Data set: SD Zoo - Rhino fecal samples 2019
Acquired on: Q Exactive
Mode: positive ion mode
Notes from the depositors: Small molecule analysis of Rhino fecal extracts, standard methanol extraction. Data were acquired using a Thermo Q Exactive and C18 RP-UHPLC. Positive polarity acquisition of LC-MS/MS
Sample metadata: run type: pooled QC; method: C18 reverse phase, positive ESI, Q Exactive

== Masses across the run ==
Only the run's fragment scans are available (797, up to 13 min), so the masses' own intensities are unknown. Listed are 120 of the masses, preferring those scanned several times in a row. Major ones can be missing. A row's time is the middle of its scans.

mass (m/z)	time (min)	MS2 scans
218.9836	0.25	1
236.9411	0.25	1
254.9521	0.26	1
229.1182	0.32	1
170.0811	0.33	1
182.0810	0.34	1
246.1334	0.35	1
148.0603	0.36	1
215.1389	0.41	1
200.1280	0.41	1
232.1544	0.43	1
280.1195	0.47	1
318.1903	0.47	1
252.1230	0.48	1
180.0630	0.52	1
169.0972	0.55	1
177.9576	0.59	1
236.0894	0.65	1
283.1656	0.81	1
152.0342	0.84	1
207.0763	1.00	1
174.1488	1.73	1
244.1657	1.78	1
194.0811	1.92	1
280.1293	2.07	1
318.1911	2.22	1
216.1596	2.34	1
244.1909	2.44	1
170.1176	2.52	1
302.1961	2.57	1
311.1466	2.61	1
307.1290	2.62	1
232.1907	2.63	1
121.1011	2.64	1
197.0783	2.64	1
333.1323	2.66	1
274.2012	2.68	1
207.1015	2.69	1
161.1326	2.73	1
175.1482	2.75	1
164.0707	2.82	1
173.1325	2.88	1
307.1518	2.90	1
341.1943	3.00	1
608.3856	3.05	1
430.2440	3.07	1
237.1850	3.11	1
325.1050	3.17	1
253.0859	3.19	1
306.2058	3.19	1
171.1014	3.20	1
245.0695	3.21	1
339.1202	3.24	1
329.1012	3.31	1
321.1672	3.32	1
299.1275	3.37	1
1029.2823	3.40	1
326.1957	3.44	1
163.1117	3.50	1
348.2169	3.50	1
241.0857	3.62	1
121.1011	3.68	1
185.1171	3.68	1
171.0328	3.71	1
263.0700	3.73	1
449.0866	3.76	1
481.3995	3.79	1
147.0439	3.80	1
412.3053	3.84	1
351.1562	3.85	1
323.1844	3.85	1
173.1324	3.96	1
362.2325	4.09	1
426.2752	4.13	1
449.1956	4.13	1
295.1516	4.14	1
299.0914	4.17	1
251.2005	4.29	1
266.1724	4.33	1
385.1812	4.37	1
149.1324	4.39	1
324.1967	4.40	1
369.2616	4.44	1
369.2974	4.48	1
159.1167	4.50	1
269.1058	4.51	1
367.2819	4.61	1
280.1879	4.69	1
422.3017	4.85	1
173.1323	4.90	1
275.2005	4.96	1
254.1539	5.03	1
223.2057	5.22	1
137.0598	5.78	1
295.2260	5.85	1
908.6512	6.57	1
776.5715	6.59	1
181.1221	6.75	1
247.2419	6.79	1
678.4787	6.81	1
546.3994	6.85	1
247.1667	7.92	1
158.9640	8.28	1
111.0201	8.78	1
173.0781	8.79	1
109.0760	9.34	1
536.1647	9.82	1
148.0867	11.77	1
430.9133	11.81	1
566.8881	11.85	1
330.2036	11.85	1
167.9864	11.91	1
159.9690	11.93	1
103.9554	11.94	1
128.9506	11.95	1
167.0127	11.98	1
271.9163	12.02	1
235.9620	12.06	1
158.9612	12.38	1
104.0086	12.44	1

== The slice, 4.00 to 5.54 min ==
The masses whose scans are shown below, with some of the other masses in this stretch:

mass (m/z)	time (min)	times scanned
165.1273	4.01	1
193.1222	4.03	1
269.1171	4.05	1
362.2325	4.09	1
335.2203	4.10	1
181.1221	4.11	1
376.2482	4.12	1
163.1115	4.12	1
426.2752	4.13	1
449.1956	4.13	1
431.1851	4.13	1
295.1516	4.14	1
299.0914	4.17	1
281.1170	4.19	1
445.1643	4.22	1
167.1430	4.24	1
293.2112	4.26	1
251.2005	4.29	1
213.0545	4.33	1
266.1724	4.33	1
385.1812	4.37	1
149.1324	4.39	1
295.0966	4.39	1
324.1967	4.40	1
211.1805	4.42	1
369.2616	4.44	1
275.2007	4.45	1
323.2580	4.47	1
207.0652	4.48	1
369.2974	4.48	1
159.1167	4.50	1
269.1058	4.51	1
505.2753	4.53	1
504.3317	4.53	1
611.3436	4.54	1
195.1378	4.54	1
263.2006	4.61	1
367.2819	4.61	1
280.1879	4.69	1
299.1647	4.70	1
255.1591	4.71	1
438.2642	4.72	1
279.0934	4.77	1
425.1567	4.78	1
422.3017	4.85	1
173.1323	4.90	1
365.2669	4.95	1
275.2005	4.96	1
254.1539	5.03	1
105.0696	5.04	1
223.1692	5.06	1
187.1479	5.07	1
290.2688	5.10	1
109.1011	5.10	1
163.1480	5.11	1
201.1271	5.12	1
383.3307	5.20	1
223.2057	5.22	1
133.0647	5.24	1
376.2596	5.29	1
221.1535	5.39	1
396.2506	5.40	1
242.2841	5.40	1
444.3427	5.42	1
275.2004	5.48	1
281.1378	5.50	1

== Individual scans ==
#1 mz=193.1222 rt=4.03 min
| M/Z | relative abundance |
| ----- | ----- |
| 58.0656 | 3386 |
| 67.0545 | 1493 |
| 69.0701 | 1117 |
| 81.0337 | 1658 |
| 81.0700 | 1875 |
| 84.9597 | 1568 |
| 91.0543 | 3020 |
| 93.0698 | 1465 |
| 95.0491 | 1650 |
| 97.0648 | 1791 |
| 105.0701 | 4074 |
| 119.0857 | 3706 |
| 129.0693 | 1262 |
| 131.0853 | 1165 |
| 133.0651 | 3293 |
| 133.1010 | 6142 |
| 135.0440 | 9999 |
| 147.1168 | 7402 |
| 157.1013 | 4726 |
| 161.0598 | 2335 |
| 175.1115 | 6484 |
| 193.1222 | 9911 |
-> Ion formula C12H17O2+; adduct and structure open. Estimated probability 1.00.
Peaks:
  67.0545 C5H7+
  69.0701 C5H9+
  81.0337 C5H5O+
  81.0700 C6H9+
  91.0543 C7H7+
  93.0698 C7H9+
  95.0491 C6H7O+ (C6H10O lost)
  97.0648 C6H9O+ (C6H8O lost)
  105.0701 C8H9+ (C4H8O2 lost)
  119.0857 C9H11+ (C3H6O2 lost)
  129.0693 C10H9+
  131.0853 C10H11+ (C2H6O2 lost)
  133.0651 C9H9O+ (C3H8O lost)
  133.1010 C10H13+ (C2H4O2 lost)
  135.0440 C8H7O2+ (C4H10 lost)
  147.1168 C11H15+ (CH2O2 lost)
  157.1013 C12H13+ (2 H2O lost)
  175.1115 C12H15O+ (H2O lost)
  193.1222 precursor

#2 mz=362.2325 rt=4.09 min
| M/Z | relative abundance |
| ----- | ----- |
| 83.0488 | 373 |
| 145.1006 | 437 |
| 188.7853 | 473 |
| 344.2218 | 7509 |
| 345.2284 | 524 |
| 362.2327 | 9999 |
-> Ion formula C21H32NO4+; adduct and structure open. Estimated probability 0.99.
Chance of each structure for C21H31NO4 [M+H]+:
  CC(=NO)C1CCC2C3=CC(=O)C4CC(O)C(O)CC4(C)C3CCC21C (12%)
  CC(=O)C1CCC2C3=CC(=NO)C4CC(O)C(O)CC4(C)C3CCC12C (4%)
  CN1C(=O)C=CC2(C)C3CCC4(C)C(O)C(CC(=O)O)CC4C3CCC12 (3%)
  CJ-17, CC1CCC2C(C=CC(C)C2(C)C(O)=C2C(=O)C(C(C)O)N(C)C2=O)C1 (3%)
  none of these (78%)
Peaks:
  83.0488 C5H7O+
  145.1006 C11H13+
  344.2218 C21H30NO3+ (H2O lost)
  362.2327 precursor

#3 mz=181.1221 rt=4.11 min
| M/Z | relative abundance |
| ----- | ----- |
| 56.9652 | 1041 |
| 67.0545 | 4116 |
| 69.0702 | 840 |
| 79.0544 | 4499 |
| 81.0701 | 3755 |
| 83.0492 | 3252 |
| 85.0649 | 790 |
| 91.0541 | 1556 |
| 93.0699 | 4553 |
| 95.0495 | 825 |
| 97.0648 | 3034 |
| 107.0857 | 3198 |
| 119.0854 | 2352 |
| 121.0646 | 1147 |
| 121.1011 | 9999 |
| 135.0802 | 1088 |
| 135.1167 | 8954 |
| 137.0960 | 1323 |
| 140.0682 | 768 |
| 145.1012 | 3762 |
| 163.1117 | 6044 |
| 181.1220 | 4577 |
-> C11H16O2, [M+H]+: Dihydroactinidiolide or an isomer (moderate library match). CC1(C)CCCC2(C)OC(=O)C=C12. (Organoheterocyclic compounds / Benzofurans).
Peaks:
  67.0545 C5H7+
  69.0702 C5H9+
  79.0544 C6H7+
  81.0701 C6H9+
  91.0541 C7H7+ (C4H10O2 lost)
  93.0699 C7H9+ (C4H8O2 lost)
  95.0495 C6H7O+ (C5H10O lost)
  97.0648 C6H9O+ (C5H8O lost)
  107.0857 C8H11+ (C3H6O2 lost)
  119.0854 C9H11+ (C2H6O2 lost)
  121.0646 C8H9O+ (C3H8O lost)
  121.1011 C9H13+ (C2H4O2 lost)
  135.1167 C10H15+ (CH2O2 lost)
  145.1012 C11H13+ (2 H2O lost)
  163.1117 C11H15O+ (H2O lost)
  181.1220 precursor

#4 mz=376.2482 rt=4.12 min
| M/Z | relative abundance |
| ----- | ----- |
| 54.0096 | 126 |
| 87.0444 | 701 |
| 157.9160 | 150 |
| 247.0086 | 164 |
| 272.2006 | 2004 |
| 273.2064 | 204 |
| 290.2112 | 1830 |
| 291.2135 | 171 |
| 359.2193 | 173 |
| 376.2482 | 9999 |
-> Ion formula probably C22H34NO4+. Estimated probability 0.70.
Peaks:
  87.0444 C4H7O2+
  272.2006 C18H26NO+
  290.2112 C18H28NO2+ (C4H6O2 lost)
  376.2482 precursor

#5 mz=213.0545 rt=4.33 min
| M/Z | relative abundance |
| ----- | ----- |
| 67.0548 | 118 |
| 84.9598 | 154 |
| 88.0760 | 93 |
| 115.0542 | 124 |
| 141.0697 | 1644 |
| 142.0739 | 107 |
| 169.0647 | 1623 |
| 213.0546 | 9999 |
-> Ion formula C13H9O3+; adduct and structure open. Estimated probability 1.00. Class: Coumarins and derivatives.
Peaks:
  115.0542 C9H7+ (C4H2O3 lost)
  141.0697 C11H9+ (C2O3 lost)
  169.0647 C12H9O+ (CO2 lost)
  213.0546 precursor

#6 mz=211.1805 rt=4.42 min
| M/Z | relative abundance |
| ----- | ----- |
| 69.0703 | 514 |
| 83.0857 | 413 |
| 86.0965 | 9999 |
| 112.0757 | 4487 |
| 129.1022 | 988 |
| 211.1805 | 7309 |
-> Ion formula C12H23N2O+; adduct and structure open. Estimated probability 1.00.
Peaks:
  69.0703 C5H9+
  83.0857 C6H11+
  86.0965 C5H12N+
  112.0757 C6H10NO+ (C6H13N lost)
  129.1022 C6H13N2O+ (C6H10 lost)
  211.1805 precursor

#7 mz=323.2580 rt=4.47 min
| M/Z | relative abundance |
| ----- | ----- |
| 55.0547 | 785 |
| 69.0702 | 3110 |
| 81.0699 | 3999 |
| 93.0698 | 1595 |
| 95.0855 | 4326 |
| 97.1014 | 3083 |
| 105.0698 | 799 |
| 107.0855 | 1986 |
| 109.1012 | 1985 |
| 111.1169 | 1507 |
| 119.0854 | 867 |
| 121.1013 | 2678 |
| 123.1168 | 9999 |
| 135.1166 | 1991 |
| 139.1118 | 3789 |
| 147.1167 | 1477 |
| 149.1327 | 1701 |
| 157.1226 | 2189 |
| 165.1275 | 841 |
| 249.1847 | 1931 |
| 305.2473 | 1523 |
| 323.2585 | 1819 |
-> Ion formula C20H35O3+; adduct and structure open. Estimated probability 0.99.
Peaks:
  55.0547 C4H7+
  69.0702 C5H9+
  81.0699 C6H9+
  93.0698 C7H9+
  95.0855 C7H11+
  97.1014 C7H13+
  105.0698 C8H9+
  107.0855 C8H11+
  109.1012 C8H13+
  111.1169 C8H15+
  119.0854 C9H11+
  121.1013 C9H13+
  123.1168 C9H15+
  135.1166 C10H15+
  139.1118 C9H15O+
  147.1167 C11H15+
  149.1327 C11H17+
  157.1226 C9H17O2+
  165.1275 C11H17O+
  249.1847 C16H25O2+ (C4H10O lost)
  305.2473 C20H33O2+ (H2O lost)
  323.2585 precursor

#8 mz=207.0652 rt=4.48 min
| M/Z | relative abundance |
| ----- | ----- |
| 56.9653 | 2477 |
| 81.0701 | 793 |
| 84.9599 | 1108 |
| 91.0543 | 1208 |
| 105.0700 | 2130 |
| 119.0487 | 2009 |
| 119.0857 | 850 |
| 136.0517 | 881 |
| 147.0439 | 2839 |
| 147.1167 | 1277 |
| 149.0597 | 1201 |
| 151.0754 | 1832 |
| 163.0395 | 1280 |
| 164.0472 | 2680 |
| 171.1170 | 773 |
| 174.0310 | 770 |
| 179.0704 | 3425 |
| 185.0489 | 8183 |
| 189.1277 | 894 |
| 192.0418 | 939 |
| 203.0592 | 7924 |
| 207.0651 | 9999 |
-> Ion formula probably C11H11O4+.

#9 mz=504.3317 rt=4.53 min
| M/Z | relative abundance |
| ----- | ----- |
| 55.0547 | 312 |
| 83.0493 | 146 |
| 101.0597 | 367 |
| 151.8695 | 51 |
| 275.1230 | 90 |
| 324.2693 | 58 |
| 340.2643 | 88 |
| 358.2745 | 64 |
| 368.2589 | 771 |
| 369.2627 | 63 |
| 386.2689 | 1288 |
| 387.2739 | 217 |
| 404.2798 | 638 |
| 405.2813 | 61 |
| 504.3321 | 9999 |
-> Ion formula probably C29H46NO6+. Estimated probability 0.89.
Peaks:
  55.0547 C4H7+
  83.0493 C5H7O+
  101.0597 C5H9O2+
  324.2693 C23H34N+
  340.2643 C23H34NO+
  358.2745 C23H36NO2+
  368.2589 C24H34NO2+
  386.2689 C24H36NO3+
  404.2798 C24H38NO4+
  504.3321 precursor

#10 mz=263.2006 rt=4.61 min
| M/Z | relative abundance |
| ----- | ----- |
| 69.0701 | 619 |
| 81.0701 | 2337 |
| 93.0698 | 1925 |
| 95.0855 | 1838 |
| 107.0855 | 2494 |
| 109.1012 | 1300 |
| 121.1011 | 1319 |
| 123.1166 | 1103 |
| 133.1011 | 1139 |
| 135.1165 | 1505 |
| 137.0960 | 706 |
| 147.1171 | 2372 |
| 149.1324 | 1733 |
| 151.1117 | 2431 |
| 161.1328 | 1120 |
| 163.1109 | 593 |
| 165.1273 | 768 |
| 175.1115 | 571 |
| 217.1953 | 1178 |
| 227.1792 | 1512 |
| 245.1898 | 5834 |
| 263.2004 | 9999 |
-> Ion formula C17H27O2+; adduct and structure open. Estimated probability 1.00.
Peaks:
  69.0701 C5H9+
  81.0701 C6H9+
  93.0698 C7H9+
  95.0855 C7H11+
  107.0855 C8H11+
  109.1012 C8H13+
  121.1011 C9H13+
  123.1166 C9H15+
  133.1011 C10H13+
  135.1165 C10H15+
  137.0960 C9H13O+
  147.1171 C11H15+
  149.1324 C11H17+
  151.1117 C10H15O+
  161.1328 C12H17+
  163.1109 C11H15O+
  165.1273 C11H17O+ (C6H10O lost)
  175.1115 C12H15O+ (C5H12O lost)
  217.1953 C16H25+ (CH2O2 lost)
  227.1792 C17H23+ (2 H2O lost)
  245.1898 C17H25O+ (H2O lost)
  263.2004 precursor

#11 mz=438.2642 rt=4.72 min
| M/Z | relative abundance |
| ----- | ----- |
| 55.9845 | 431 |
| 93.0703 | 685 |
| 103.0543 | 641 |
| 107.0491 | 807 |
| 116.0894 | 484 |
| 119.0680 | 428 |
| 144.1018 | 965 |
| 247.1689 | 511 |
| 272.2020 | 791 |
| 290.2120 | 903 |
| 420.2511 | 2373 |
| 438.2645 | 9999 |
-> Ion formula probably C27H36NO4+. Estimated probability 0.85.
Chance of each structure for C27H35NO4 [M+H]+:
  CC=CC1C(C(=O)C2C(=O)NCC(c3ccc(O)cc3)C2O)C=C(C)C2CCC(C)CC21 (22%)
  O=C(CCc1ccc(OCCCCCC2CCCCC2)cc1)Nc1cccc(C(=O)O)c1 (4%)
  none of these (74%)
Peaks:
  93.0703 C7H9+
  103.0543 C8H7+
  107.0491 C7H7O+
  144.1018 C7H14NO2+
  247.1689 C16H23O2+
  290.2120 C18H28NO2+
  438.2645 precursor

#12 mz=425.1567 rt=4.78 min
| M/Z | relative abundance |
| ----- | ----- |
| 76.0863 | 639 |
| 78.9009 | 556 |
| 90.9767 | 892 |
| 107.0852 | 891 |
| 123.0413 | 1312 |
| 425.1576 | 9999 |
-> Ion formula C22H26NaO7+; adduct and structure open. Estimated probability 0.94.
Peaks:
  107.0852 C8H11+
  123.0413 C5H8NaO2+
  425.1576 precursor

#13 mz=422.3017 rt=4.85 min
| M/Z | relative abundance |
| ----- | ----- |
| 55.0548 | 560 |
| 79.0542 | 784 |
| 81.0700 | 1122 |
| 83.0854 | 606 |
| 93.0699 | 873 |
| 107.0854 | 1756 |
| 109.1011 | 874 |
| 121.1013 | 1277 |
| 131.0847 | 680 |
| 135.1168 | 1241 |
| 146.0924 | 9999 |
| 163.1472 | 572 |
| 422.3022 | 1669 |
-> Ion formula probably C23H40N3O4+. Estimated probability 0.75.
Peaks:
  55.0548 C4H7+
  79.0542 C6H7+
  81.0700 C6H9+
  83.0854 C6H11+
  93.0699 C7H9+
  107.0854 C8H11+
  109.1011 C8H13+
  121.1013 C9H13+
  131.0847 C10H11+
  135.1168 C10H15+
  146.0924 C5H12N3O2+
  163.1472 C12H19+
  422.3022 precursor

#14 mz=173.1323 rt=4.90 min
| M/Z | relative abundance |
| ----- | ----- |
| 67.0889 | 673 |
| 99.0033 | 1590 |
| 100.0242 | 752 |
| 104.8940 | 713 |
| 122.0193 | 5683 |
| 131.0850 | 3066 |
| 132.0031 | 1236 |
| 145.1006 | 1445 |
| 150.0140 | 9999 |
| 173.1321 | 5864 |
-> Ion formula C13H17+; adduct and structure open. Possibly formed in the source. Some main peaks are unassigned, so the spectrum may be mixed.

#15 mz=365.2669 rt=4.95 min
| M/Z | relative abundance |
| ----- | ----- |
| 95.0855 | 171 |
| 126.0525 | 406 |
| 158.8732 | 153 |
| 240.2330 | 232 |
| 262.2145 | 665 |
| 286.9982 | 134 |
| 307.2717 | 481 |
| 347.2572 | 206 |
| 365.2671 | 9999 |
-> Losses from the precursor: H2O to 347.2572. Low-mass fragments fit 95.0855 C7H11+.

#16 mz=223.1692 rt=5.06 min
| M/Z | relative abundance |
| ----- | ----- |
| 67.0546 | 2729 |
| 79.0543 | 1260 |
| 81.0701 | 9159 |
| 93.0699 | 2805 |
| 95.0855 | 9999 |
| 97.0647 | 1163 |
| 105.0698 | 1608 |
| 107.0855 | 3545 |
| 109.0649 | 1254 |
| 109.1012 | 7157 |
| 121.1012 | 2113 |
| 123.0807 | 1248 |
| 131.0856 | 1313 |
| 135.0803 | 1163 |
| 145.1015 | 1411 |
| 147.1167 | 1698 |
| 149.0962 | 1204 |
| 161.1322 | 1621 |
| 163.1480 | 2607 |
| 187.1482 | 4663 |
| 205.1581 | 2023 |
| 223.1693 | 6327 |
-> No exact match. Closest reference: 5-hydroxyculmorin, CC1(C)C(O)CCC2(C)C3C(O)CC2(C)C(O)C31 ([M+H-H2O]+ 237.1849), shifted by -14.0157 (-CH2). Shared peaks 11, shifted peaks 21. That gives C14H23O2+. The formula is firmer than the structure.
Peaks:
  67.0546 C5H7+
  79.0543 C6H7+
  81.0701 C6H9+
  93.0699 C7H9+
  95.0855 C7H11+
  97.0647 C6H9O+
  105.0698 C8H9+
  107.0855 C8H11+
  109.0649 C7H9O+
  109.1012 C8H13+
  121.1012 C9H13+
  123.0807 C8H11O+
  135.0803 C9H11O+ (C5H12O lost)
  145.1015 C11H13+
  147.1167 C11H15+ (C3H8O2 lost)
  149.0962 C10H13O+ (C4H10O lost)
  161.1322 C12H17+ (C2H6O2 lost)
  163.1480 C12H19+ (C2H4O2 lost)
  187.1482 C14H19+ (2 H2O lost)
  205.1581 C14H21O+ (H2O lost)
  223.1693 precursor

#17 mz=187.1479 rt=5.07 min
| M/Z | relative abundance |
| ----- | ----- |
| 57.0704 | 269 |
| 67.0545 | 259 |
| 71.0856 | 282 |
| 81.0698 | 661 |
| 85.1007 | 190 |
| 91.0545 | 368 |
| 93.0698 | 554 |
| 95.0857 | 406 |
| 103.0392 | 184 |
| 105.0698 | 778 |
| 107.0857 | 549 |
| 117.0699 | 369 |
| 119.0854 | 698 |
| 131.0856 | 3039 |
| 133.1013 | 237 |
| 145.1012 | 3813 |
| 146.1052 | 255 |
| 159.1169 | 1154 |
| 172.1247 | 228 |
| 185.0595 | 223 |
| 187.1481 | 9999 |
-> Ion formula C14H19+; adduct and structure open. Estimated probability 1.00.
Peaks:
  57.0704 C4H9+
  67.0545 C5H7+
  71.0856 C5H11+
  81.0698 C6H9+
  85.1007 C6H13+
  91.0545 C7H7+ (C7H12 lost)
  93.0698 C7H9+ (C7H10 lost)
  95.0857 C7H11+ (C7H8 lost)
  105.0698 C8H9+ (C6H10 lost)
  107.0857 C8H11+ (C6H8 lost)
  117.0699 C9H9+ (C5H10 lost)
  119.0854 C9H11+ (C5H8 lost)
  131.0856 C10H11+ (C4H8 lost)
  133.1013 C10H13+ (C4H6 lost)
  145.1012 C11H13+ (C3H6 lost)
  159.1169 C12H15+ (C2H4 lost)
  187.1481 precursor

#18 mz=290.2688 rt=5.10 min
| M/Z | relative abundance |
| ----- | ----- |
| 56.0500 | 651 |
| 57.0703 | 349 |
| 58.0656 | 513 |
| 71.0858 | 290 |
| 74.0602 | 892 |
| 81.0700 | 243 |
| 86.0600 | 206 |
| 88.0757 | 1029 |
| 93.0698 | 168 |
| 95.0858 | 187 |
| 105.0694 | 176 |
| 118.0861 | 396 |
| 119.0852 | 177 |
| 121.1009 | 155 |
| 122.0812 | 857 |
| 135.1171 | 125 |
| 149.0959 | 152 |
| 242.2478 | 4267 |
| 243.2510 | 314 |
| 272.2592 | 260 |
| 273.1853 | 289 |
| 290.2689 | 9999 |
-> Ion formula C16H36NO3+; adduct and structure open. Estimated probability 0.99. Class: Organonitrogen compounds.
Peaks:
  56.0500 C3H6N+
  57.0703 C4H9+
  58.0656 C3H8N+
  71.0858 C5H11+
  74.0602 C3H8NO+
  81.0700 C6H9+
  86.0600 C4H8NO+
  88.0757 C4H10NO+
  95.0858 C7H11+
  105.0694 C8H9+
  118.0861 C5H12NO2+
  119.0852 C9H11+
  122.0812 C4H12NO3+
  242.2478 C15H32NO+ (CH4O2 lost)
  272.2592 C16H34NO2+ (H2O lost)
  290.2689 precursor

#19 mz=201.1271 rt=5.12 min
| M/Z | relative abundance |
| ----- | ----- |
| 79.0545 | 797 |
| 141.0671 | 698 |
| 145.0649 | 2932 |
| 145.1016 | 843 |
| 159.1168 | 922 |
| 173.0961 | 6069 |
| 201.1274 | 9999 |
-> Ion formula C14H17O+; adduct and structure open. Estimated probability 1.00.
Peaks:
  79.0545 C6H7+
  145.0649 C10H9O+ (C4H8 lost)
  145.1016 C11H13+ (C3H4O lost)
  159.1168 C12H15+ (C2H2O lost)
  173.0961 C12H13O+ (C2H4 lost)
  201.1274 precursor

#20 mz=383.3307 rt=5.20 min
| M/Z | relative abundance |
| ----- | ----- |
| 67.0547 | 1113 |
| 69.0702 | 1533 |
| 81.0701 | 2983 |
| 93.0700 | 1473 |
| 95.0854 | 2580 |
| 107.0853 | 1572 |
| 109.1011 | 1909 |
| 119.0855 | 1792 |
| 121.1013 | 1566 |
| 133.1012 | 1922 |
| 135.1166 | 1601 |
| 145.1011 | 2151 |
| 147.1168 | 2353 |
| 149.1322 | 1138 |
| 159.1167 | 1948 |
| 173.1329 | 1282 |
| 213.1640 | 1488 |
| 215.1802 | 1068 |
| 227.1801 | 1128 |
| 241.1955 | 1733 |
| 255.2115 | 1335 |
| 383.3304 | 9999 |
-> Ion formula C27H43O+; adduct and structure open. Estimated probability 1.00. Class: Steroids and steroid derivatives.
Peaks:
  67.0547 C5H7+
  69.0702 C5H9+
  81.0701 C6H9+
  93.0700 C7H9+
  95.0854 C7H11+
  107.0853 C8H11+
  109.1011 C8H13+
  119.0855 C9H11+
  121.1013 C9H13+
  133.1012 C10H13+
  135.1166 C10H15+
  145.1011 C11H13+
  147.1168 C11H15+
  149.1322 C11H17+
  159.1167 C12H15+
  173.1329 C13H17+
  213.1640 C16H21+
  215.1802 C16H23+
  227.1801 C17H23+
  241.1955 C18H25+
  255.2115 C19H27+
  383.3304 precursor

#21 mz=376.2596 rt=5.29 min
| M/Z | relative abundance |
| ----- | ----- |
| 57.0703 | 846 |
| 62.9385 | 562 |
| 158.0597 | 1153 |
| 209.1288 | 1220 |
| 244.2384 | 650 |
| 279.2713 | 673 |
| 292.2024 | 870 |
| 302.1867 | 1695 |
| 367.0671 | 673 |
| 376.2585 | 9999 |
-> [M+H]+ of C21H33N3O3; best candidate, uncertain: CC(C)(C)C(=O)Nc1cc(NC(=O)C(C)(C)C)cc(NC(=O)C(C)(C)C)c1. Estimated probability 0.65.
Chance of each structure for C21H33N3O3 [M+H]+:
  CC(C)(C)C(=O)Nc1cc(NC(=O)C(C)(C)C)cc(NC(=O)C(C)(C)C)c1 (65%)
  none of these (35%)
Peaks:
  57.0703 C4H9+
  158.0597 C10H8NO+
  209.1288 C11H17N2O2+
  244.2384 C13H30N3O+
  292.2024 C16H26N3O2+ (C5H8O lost)
  302.1867 C17H24N3O2+ (C4H10O lost)
  376.2585 precursor

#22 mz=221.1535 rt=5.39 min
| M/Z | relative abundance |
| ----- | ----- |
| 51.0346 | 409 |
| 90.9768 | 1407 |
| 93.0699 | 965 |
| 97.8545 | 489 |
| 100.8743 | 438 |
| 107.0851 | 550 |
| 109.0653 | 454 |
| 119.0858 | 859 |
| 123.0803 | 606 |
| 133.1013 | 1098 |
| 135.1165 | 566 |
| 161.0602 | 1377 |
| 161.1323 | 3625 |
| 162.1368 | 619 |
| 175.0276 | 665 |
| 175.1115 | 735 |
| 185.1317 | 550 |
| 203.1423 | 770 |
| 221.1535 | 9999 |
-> Ion formula C14H21O2+; adduct and structure open. Estimated probability 0.99.
Peaks:
  93.0699 C7H9+
  107.0851 C8H11+
  109.0653 C7H9O+
  119.0858 C9H11+
  123.0803 C8H11O+ (C6H10O lost)
  133.1013 C10H13+ (C4H8O2 lost)
  135.1165 C10H15+ (C4H6O2 lost)
  161.1323 C12H17+ (C2H4O2 lost)
  175.1115 C12H15O+ (C2H6O lost)
  185.1317 C14H17+ (2 H2O lost)
  203.1423 C14H19O+ (H2O lost)
  221.1535 precursor

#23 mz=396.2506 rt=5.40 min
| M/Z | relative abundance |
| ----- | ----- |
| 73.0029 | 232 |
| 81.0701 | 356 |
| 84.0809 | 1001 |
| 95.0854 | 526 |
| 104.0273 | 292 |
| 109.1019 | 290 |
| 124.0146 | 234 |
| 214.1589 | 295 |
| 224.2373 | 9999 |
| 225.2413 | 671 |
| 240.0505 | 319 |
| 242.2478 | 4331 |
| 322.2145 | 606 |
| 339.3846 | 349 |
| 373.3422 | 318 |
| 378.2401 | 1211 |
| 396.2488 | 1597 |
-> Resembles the [M+H]+ spectrum of LPE O-16:1 (m/z 438.2979); the precursor differs by -C3H6. (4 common, 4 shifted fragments) Ion C18H39NO6P+, neutral C18H38NO6P. Probably C3H6 fewer (shorter chain); the site is not known. The link is tentative.
Peaks:
  81.0701 C6H9+
  84.0809 C5H10N+
  95.0854 C7H11+
  224.2373 C15H30N+
  242.2478 C15H32NO+
  322.2145 C15H33NO4P+ (C3H6O2 lost)
  378.2401 C18H37NO5P+ (H2O lost)
  396.2488 precursor

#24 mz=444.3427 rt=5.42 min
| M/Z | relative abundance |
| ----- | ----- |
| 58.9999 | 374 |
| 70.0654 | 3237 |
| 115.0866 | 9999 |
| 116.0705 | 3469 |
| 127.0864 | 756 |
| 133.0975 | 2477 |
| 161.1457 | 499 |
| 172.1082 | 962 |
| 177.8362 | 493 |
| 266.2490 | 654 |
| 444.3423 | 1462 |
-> Likely formula C23H45N3O5 ([M+H]+, ion C23H46N3O5+). Estimated probability 0.96. Class: Carboxylic acids and derivatives.
Chance of each structure for C23H45N3O5 [M+H]+:
  CCCCCCCCCCCCCC(O)CC(=O)NCC(=O)NC(CCCN)C(=O)O (in silico) (21%)
  none of these (79%)
Peaks:
  70.0654 C4H8N+
  115.0866 C5H11N2O+
  116.0705 C5H10NO2+
  127.0864 C6H11N2O+
  133.0975 C5H13N2O2+
  172.1082 C7H14N3O2+
  444.3423 precursor

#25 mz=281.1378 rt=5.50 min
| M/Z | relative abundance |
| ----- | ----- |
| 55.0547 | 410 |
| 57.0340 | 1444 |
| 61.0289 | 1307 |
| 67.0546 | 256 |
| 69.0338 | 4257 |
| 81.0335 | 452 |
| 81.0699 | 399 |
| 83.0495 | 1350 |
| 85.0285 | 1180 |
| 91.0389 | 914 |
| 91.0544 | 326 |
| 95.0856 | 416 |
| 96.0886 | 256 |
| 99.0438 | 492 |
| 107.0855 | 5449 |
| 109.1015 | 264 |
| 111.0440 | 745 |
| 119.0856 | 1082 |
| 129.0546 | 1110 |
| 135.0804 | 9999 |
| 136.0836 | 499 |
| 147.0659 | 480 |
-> Ion formula C15H21O5+; adduct and structure open. Estimated probability 1.00.
Chance of each structure for C15H22O6 [M+H-H2O]+:
  Cc1ccc(C2OC(CO)C(O)C(C(O)CO)O2)cc1C (27%)
  Cc1ccc(C2OCC(O)C(C(O)C(O)CO)O2)cc1C (9%)
  Cc1ccc(C2OCC(O)C(C(O)C(O)CO)O2)c(C)c1 (7%)
  none of these (57%)
Peaks:
  55.0547 C4H7+
  57.0340 C3H5O+
  61.0289 C2H5O2+
  69.0338 C4H5O+
  81.0335 C5H5O+
  83.0495 C5H7O+
  85.0285 C4H5O2+
  91.0389 C3H7O3+
  95.0856 C7H11+
  99.0438 C5H7O2+
  107.0855 C8H11+
  111.0440 C6H7O2+
  119.0856 C9H11+
  129.0546 C6H9O3+
  135.0804 C9H11O+
  147.0659 C6H11O4+

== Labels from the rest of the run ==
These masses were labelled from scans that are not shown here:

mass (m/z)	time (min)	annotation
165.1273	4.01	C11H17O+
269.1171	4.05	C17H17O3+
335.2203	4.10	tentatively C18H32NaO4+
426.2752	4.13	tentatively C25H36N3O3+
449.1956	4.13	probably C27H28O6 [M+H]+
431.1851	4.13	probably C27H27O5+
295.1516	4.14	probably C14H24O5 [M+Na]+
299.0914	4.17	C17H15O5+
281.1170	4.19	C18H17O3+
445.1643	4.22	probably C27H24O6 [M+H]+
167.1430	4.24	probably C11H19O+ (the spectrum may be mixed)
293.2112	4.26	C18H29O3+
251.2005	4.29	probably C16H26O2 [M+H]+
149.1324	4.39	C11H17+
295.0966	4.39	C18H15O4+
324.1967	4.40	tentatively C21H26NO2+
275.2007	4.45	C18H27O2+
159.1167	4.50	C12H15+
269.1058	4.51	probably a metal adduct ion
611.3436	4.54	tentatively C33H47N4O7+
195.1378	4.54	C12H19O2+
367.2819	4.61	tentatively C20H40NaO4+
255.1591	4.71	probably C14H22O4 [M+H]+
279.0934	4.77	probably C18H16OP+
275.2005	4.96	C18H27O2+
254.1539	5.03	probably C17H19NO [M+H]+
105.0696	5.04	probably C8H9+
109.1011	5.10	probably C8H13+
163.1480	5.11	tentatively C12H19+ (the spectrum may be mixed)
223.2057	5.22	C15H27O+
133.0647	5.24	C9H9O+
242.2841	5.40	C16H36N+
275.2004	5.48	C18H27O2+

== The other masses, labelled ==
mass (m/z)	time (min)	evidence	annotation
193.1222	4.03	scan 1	C12H17O2+
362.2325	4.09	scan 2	C21H32NO4+
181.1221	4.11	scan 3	tentatively Dihydroactinidiolide or an isomer, C11H16O2 [M+H]+
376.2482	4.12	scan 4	tentatively C22H34NO4+
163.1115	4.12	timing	probably [M+H-H2O]+ of the molecule that gives 181.1221 (tentatively Dihydroactinidiolide or an isomer)
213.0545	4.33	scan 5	C13H9O3+
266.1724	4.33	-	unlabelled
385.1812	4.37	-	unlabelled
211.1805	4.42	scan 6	C12H23N2O+
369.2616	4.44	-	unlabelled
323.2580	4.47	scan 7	C20H35O3+
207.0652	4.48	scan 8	tentatively C11H11O4+
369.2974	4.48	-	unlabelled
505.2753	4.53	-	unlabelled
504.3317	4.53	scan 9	tentatively C29H46NO6+
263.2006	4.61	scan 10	C17H27O2+
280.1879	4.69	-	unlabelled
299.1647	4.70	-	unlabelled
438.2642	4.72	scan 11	tentatively C27H36NO4+
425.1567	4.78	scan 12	C22H26NaO7+
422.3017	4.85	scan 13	tentatively C23H40N3O4+
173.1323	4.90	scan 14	probably C13H17+ (the spectrum may be mixed)
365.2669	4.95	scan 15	unlabelled
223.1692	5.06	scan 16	C14H23O2+
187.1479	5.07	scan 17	C14H19+
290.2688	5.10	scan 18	C16H36NO3+
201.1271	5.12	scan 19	C14H17O+
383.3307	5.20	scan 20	C27H43O+
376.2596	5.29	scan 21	tentatively CC(C)(C)C(=O)Nc1cc(NC(=O)C(C)(C)C)cc(NC(=O)C(C)(C)C)c1, C21H33N3O3 [M+H]+, usually a lab contaminant
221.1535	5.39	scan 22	C14H21O2+
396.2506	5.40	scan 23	probably C18H38NO6P [M+H]+
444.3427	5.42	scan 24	probably C23H45N3O5 [M+H]+
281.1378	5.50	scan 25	C15H21O5+

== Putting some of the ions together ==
- At 4.11 min, 2 masses probably come from one molecule, tentatively Dihydroactinidiolide or an isomer (C11H16O2): 181.1221 [M+H]+ and 163.1115 [M+H-H2O]+.